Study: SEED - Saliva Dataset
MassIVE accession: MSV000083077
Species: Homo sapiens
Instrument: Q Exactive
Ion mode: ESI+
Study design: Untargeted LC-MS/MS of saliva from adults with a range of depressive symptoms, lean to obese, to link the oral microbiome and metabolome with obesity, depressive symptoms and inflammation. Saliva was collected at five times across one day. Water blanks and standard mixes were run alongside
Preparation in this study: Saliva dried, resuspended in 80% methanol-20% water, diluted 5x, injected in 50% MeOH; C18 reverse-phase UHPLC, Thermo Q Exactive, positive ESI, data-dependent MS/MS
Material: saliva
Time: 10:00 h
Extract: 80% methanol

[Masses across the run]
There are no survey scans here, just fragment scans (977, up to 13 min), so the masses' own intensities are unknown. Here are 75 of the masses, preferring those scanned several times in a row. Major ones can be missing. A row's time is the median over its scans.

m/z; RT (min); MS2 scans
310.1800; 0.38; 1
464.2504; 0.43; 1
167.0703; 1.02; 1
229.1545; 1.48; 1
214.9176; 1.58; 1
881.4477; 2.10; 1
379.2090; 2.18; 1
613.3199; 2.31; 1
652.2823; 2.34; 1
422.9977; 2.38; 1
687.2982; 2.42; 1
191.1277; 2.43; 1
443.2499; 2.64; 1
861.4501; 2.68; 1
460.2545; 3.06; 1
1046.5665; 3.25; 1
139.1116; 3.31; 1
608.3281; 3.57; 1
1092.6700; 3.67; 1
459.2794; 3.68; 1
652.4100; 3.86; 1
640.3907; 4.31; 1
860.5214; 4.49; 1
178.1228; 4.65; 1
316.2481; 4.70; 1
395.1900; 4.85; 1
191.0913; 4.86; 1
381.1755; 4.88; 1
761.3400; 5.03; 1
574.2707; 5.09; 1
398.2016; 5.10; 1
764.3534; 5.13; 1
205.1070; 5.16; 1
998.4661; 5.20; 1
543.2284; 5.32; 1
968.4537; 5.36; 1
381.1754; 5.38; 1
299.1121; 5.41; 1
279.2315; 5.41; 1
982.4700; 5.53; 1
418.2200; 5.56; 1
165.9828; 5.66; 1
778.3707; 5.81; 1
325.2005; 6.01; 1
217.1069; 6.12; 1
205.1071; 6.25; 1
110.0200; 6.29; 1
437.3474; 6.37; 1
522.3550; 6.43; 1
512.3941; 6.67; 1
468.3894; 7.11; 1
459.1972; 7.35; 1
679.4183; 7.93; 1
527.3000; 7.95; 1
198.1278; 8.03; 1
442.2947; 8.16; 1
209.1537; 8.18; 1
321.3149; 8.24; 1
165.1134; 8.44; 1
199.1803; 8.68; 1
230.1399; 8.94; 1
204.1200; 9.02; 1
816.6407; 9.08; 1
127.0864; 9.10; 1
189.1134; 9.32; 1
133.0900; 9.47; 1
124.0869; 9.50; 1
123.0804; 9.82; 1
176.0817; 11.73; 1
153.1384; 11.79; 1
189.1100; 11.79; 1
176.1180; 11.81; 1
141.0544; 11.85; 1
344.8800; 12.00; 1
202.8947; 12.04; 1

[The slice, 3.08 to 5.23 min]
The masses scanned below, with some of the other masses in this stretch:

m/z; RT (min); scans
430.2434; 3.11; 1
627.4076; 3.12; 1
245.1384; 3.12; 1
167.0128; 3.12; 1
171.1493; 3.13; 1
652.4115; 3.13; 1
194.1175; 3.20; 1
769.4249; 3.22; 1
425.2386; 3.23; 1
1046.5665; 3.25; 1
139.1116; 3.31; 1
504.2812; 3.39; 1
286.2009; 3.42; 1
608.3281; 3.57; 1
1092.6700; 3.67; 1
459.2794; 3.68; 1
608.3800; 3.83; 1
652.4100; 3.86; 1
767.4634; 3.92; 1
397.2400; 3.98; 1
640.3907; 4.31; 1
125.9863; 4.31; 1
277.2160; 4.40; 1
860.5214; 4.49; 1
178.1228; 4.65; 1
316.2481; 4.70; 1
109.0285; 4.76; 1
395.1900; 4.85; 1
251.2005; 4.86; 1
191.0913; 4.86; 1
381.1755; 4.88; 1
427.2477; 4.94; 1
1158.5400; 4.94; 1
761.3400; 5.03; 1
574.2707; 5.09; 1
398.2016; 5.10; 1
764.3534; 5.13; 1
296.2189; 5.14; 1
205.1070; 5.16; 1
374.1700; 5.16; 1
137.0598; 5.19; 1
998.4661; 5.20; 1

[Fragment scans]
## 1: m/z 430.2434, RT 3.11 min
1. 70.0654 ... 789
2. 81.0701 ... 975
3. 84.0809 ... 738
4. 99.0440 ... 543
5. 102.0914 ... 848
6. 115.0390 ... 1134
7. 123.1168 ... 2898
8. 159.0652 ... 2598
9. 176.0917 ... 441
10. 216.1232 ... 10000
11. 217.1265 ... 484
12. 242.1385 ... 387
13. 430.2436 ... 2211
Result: Peaks explained: 216.1232 C10H18NO4+, 159.0652 C7H11O4+, 123.1168 C9H15+, 115.0390 C5H7O3+, 102.0914 C5H12NO+, 81.0701 C6H9+. [M+H]+ of C21H35NO8, probably COC(=O)CCC(=O)OCCN1C(C)(C)CC(OC(=O)CCC(=O)OC)CC1(C)C. (p = 0.78). Class: Carboxylic acids and derivatives.
Structure candidates for C21H35NO8 [M+H]+, most likely first: COC(=O)CCC(=O)OCCN1C(C)(C)CC(OC(=O)CCC(=O)OC)CC1(C)C, p=0.78; not listed, p=0.22

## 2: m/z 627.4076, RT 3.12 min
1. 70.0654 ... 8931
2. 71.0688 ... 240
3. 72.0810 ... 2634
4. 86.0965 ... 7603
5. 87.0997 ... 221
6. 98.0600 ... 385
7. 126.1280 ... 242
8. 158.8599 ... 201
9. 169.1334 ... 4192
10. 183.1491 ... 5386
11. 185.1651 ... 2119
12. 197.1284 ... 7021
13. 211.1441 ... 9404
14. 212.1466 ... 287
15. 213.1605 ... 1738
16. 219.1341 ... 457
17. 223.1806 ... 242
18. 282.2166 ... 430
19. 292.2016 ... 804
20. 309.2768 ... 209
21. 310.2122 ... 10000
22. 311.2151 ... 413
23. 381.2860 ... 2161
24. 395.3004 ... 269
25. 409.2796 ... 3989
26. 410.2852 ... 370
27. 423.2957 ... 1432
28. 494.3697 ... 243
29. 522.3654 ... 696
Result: Assigned product ions: 310.2122 C16H28N3O3+, 211.1441 C11H19N2O2+. Ion C30H55N6O8+, likely [M+H]+ of C30H54N6O8; structure open. (p = 1.00)

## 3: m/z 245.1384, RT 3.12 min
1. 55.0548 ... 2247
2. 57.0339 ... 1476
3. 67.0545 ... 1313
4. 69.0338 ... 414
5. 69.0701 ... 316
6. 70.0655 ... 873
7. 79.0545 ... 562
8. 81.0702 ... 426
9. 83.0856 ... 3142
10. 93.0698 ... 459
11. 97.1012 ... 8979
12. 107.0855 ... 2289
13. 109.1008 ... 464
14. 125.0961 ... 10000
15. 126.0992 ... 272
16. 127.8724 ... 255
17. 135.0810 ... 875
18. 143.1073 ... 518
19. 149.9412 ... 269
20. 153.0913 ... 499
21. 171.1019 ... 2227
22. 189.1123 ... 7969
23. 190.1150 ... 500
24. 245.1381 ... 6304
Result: Fragments: 189.1123 C9H17O4+, 125.0961 C8H13O+, 107.0855 C8H11+, 97.1012 C7H13+, 83.0856 C6H11+, 55.0548 C4H7+. The ion is C12H21O5+. (p = 1.00)

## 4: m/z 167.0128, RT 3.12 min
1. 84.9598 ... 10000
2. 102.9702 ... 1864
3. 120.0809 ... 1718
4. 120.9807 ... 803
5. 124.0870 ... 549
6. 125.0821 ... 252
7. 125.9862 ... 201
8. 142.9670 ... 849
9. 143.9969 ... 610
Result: Probably not a sample metabolite as such: calcium adduct ion, CaC5H7N2O2+. (p = 0.86)

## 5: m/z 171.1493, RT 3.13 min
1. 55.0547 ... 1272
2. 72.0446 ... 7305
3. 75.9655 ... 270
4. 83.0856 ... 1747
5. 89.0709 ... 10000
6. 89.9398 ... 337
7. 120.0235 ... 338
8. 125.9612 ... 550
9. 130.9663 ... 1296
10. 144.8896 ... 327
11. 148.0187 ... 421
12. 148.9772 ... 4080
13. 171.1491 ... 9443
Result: Assigned product ions: 89.0709 C3H9N2O+, 83.0856 C6H11+, 72.0446 C3H6NO+, 55.0547 C4H7+. Ion C9H19N2O+, likely [M+H]+ of C9H18N2O; structure open. (p = 0.88).
Structure candidates for C9H18N2O [M+H]+, most likely first: 3-Cyclohexyl-1,1-dimethylurea, CN(C)C(=O)NC1CCCCC1, p=0.49; not listed, p=0.51

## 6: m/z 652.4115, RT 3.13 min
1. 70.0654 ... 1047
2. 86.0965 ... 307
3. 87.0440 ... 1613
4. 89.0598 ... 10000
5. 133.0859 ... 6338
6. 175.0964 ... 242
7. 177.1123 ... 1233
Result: Assigned ions: 133.0859 C6H13O3+, 89.0598 C4H9O2+, 87.0440 C4H7O2+. Ion formula probably C28H62NO15+. (p = 0.90) Class: Organooxygen compounds.

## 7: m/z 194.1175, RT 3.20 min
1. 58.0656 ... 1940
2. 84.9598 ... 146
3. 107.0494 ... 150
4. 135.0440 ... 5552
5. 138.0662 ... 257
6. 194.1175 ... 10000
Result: Precursor loses C3H9N to 135.0440. Fragment formulas: 135.0440 C8H7O2+, 58.0656 C3H8N+. Tentatively (4-carboxyphenyl)methyl-trimethylazanium, C[N+](C)(C)Cc1ccc(C(=O)O)cc1 (C11H16NO2, [M]+). (p = 0.58).
Structure candidates for C11H16NO2 [M]+, most likely first: (4-carboxyphenyl)methyl-trimethylazanium, C[N+](C)(C)Cc1ccc(C(=O)O)cc1, p=0.58; (3-carboxyphenyl)methyl-trimethylazanium, C[N+](C)(C)Cc1cccc(C(=O)O)c1, p=0.06; not listed, p=0.36

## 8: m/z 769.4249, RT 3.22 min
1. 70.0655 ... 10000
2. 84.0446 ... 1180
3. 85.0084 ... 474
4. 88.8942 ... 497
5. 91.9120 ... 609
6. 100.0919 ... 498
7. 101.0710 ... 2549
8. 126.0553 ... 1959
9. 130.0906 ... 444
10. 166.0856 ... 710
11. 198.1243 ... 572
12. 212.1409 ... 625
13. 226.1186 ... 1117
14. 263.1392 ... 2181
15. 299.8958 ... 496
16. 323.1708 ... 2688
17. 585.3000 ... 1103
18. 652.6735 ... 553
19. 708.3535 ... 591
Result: Assigned ions: 101.0710 C4H9N2O+, 70.0655 C4H8N+. Ion C38H57N8O9+, likely [M+H]+ of C38H56N8O9; structure open. (p = 0.81) Class: Carboxylic acids and derivatives.

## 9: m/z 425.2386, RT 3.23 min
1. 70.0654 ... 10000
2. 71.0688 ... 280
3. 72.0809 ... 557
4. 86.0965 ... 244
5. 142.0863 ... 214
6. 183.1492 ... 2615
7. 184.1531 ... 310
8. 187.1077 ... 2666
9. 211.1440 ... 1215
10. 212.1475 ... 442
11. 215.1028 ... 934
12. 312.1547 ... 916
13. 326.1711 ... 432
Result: Assigned ions: 187.1077 C8H15N2O3+, 183.1492 C10H19N2O+, 70.0654 C4H8N+. Ion formula probably C20H33N4O6+. (p = 0.88)

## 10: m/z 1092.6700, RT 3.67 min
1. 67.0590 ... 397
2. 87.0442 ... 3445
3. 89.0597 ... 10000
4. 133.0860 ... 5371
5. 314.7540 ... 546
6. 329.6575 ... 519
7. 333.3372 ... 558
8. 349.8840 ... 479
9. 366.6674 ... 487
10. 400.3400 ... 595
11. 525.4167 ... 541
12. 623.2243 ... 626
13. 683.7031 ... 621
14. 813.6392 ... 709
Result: Fragments with one fitting formula: 133.0860 C6H13O3+, 89.0597 C4H9O2+, 87.0442 C4H7O2+. Possible markers: 133.0860 (polyethylene glycol unit), 89.0597 (polyethylene glycol unit). No formula scored well. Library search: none.

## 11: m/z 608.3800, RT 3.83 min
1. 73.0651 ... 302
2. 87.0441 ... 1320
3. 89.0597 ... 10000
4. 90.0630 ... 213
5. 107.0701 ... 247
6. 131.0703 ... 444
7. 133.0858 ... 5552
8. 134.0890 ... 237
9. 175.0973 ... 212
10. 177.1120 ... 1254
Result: Formula candidates: C33H54NO9+, score 0.66. Top candidate: [M+NH4]+ of C33H50O9. Assuming C33H54NO9+: peaks explained: 131.0703 C6H11O3+, 87.0441 C4H7O2+. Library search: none.

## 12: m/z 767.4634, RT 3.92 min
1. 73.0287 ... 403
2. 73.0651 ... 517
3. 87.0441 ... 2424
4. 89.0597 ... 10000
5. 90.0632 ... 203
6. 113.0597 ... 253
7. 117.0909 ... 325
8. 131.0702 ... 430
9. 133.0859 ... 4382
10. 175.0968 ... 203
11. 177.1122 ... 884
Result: Fragments: 177.1122 C8H17O4+, 133.0859 C6H13O3+, 89.0597 C4H9O2+, 87.0441 C4H7O2+. [M+H]+ of C34H70O18, probably HO-PEG17-OH, OCCOCCOCCOCCOCCOCCOCCOCCOCCOCCOCCOCCOCCOCCOCCOCCOCCO. (p = 0.80). Class: Organooxygen compounds.
Structure candidates for C34H70O18 [M+H]+, most likely first: HO-PEG17-OH, OCCOCCOCCOCCOCCOCCOCCOCCOCCOCCOCCOCCOCCOCCOCCOCCOCCO, p=0.80; not listed, p=0.20

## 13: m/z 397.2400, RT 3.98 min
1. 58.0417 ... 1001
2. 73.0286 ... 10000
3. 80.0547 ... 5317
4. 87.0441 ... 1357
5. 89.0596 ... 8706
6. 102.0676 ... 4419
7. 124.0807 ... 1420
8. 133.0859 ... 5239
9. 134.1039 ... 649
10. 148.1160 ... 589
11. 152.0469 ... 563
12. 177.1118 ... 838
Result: Fragments with one fitting formula: 133.0859 C6H13O3+, 89.0596 C4H9O2+, 87.0441 C4H7O2+, 73.0286 C3H5O2+. Possible markers: 133.0859 (polyethylene glycol unit), 89.0596 (polyethylene glycol unit). No formula scored well. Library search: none.

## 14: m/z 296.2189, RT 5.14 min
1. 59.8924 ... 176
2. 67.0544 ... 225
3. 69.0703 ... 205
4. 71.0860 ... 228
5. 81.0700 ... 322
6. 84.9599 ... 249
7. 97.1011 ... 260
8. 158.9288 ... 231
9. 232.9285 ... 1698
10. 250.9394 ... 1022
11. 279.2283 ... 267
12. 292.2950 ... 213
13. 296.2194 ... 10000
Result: Reads as inorganic or metal-containing ion. This scan alone may not settle the call. (p = 0.78)

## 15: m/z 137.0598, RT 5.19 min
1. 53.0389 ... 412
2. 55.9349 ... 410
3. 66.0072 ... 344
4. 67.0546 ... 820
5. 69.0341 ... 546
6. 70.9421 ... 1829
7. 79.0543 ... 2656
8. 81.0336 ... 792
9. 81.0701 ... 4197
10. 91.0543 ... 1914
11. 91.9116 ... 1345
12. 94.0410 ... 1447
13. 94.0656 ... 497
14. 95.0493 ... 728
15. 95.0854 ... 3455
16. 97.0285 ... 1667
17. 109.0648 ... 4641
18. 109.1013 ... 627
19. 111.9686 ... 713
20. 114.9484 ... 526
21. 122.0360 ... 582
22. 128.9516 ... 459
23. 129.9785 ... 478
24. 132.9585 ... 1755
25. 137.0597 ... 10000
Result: Fragment formulas: 109.0648 C7H9O+, 81.0701 C6H9+. The ion is C8H9O2+. (p = 1.00)

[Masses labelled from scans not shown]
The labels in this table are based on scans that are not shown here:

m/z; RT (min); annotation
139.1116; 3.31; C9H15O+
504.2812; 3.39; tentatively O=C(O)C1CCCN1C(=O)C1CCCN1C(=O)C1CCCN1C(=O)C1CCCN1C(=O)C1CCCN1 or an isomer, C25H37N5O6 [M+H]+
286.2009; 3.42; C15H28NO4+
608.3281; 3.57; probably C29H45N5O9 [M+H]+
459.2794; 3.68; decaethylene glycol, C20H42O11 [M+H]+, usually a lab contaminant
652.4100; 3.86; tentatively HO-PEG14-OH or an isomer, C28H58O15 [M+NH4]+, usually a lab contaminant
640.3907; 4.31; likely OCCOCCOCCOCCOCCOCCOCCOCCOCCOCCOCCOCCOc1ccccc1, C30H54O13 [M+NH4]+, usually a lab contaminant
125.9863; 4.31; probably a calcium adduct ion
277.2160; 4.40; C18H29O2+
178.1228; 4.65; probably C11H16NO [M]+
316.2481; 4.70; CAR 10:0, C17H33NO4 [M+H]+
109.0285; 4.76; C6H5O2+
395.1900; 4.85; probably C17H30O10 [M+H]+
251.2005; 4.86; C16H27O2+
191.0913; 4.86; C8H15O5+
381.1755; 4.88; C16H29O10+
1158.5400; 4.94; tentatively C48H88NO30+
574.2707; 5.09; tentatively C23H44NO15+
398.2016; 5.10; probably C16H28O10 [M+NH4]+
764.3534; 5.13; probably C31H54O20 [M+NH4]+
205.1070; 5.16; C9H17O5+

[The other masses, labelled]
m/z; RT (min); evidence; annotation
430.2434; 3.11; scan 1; likely COC(=O)CCC(=O)OCCN1C(C)(C)CC(OC(=O)CCC(=O)OC)CC1(C)C, C21H35NO8 [M+H]+, usually a lab contaminant
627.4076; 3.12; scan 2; probably C30H54N6O8 [M+H]+
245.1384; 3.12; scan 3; C12H21O5+
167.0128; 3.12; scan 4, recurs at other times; probably a calcium adduct ion (perhaps background, or a peak's tail)
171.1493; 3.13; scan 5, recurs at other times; probably C9H18N2O [M+H]+ (perhaps background, or a peak's tail)
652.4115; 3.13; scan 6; tentatively C28H62NO15+
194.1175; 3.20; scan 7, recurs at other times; tentatively (4-carboxyphenyl)methyl-trimethylazanium, C11H16NO2 [M]+, usually a lab contaminant (perhaps background, or a peak's tail)
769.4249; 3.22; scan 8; probably C38H56N8O9 [M+H]+
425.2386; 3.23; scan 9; tentatively C20H33N4O6+
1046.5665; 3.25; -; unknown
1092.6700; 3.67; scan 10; unknown
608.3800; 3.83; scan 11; unknown
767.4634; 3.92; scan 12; likely HO-PEG17-OH, C34H70O18 [M+H]+, usually a lab contaminant
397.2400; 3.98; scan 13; unknown
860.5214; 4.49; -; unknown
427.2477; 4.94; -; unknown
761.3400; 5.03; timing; probably [2M+H]+ of the molecule that gives 398.2016 (C16H28O10)
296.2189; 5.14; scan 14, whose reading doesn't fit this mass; unknown
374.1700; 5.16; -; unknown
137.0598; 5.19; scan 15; C8H9O2+
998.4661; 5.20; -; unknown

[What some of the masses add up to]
- At 5.10 min, 2 masses probably come from one molecule, C16H28O10: 398.2016 [M+NH4]+ and 761.3400 [2M+H]+.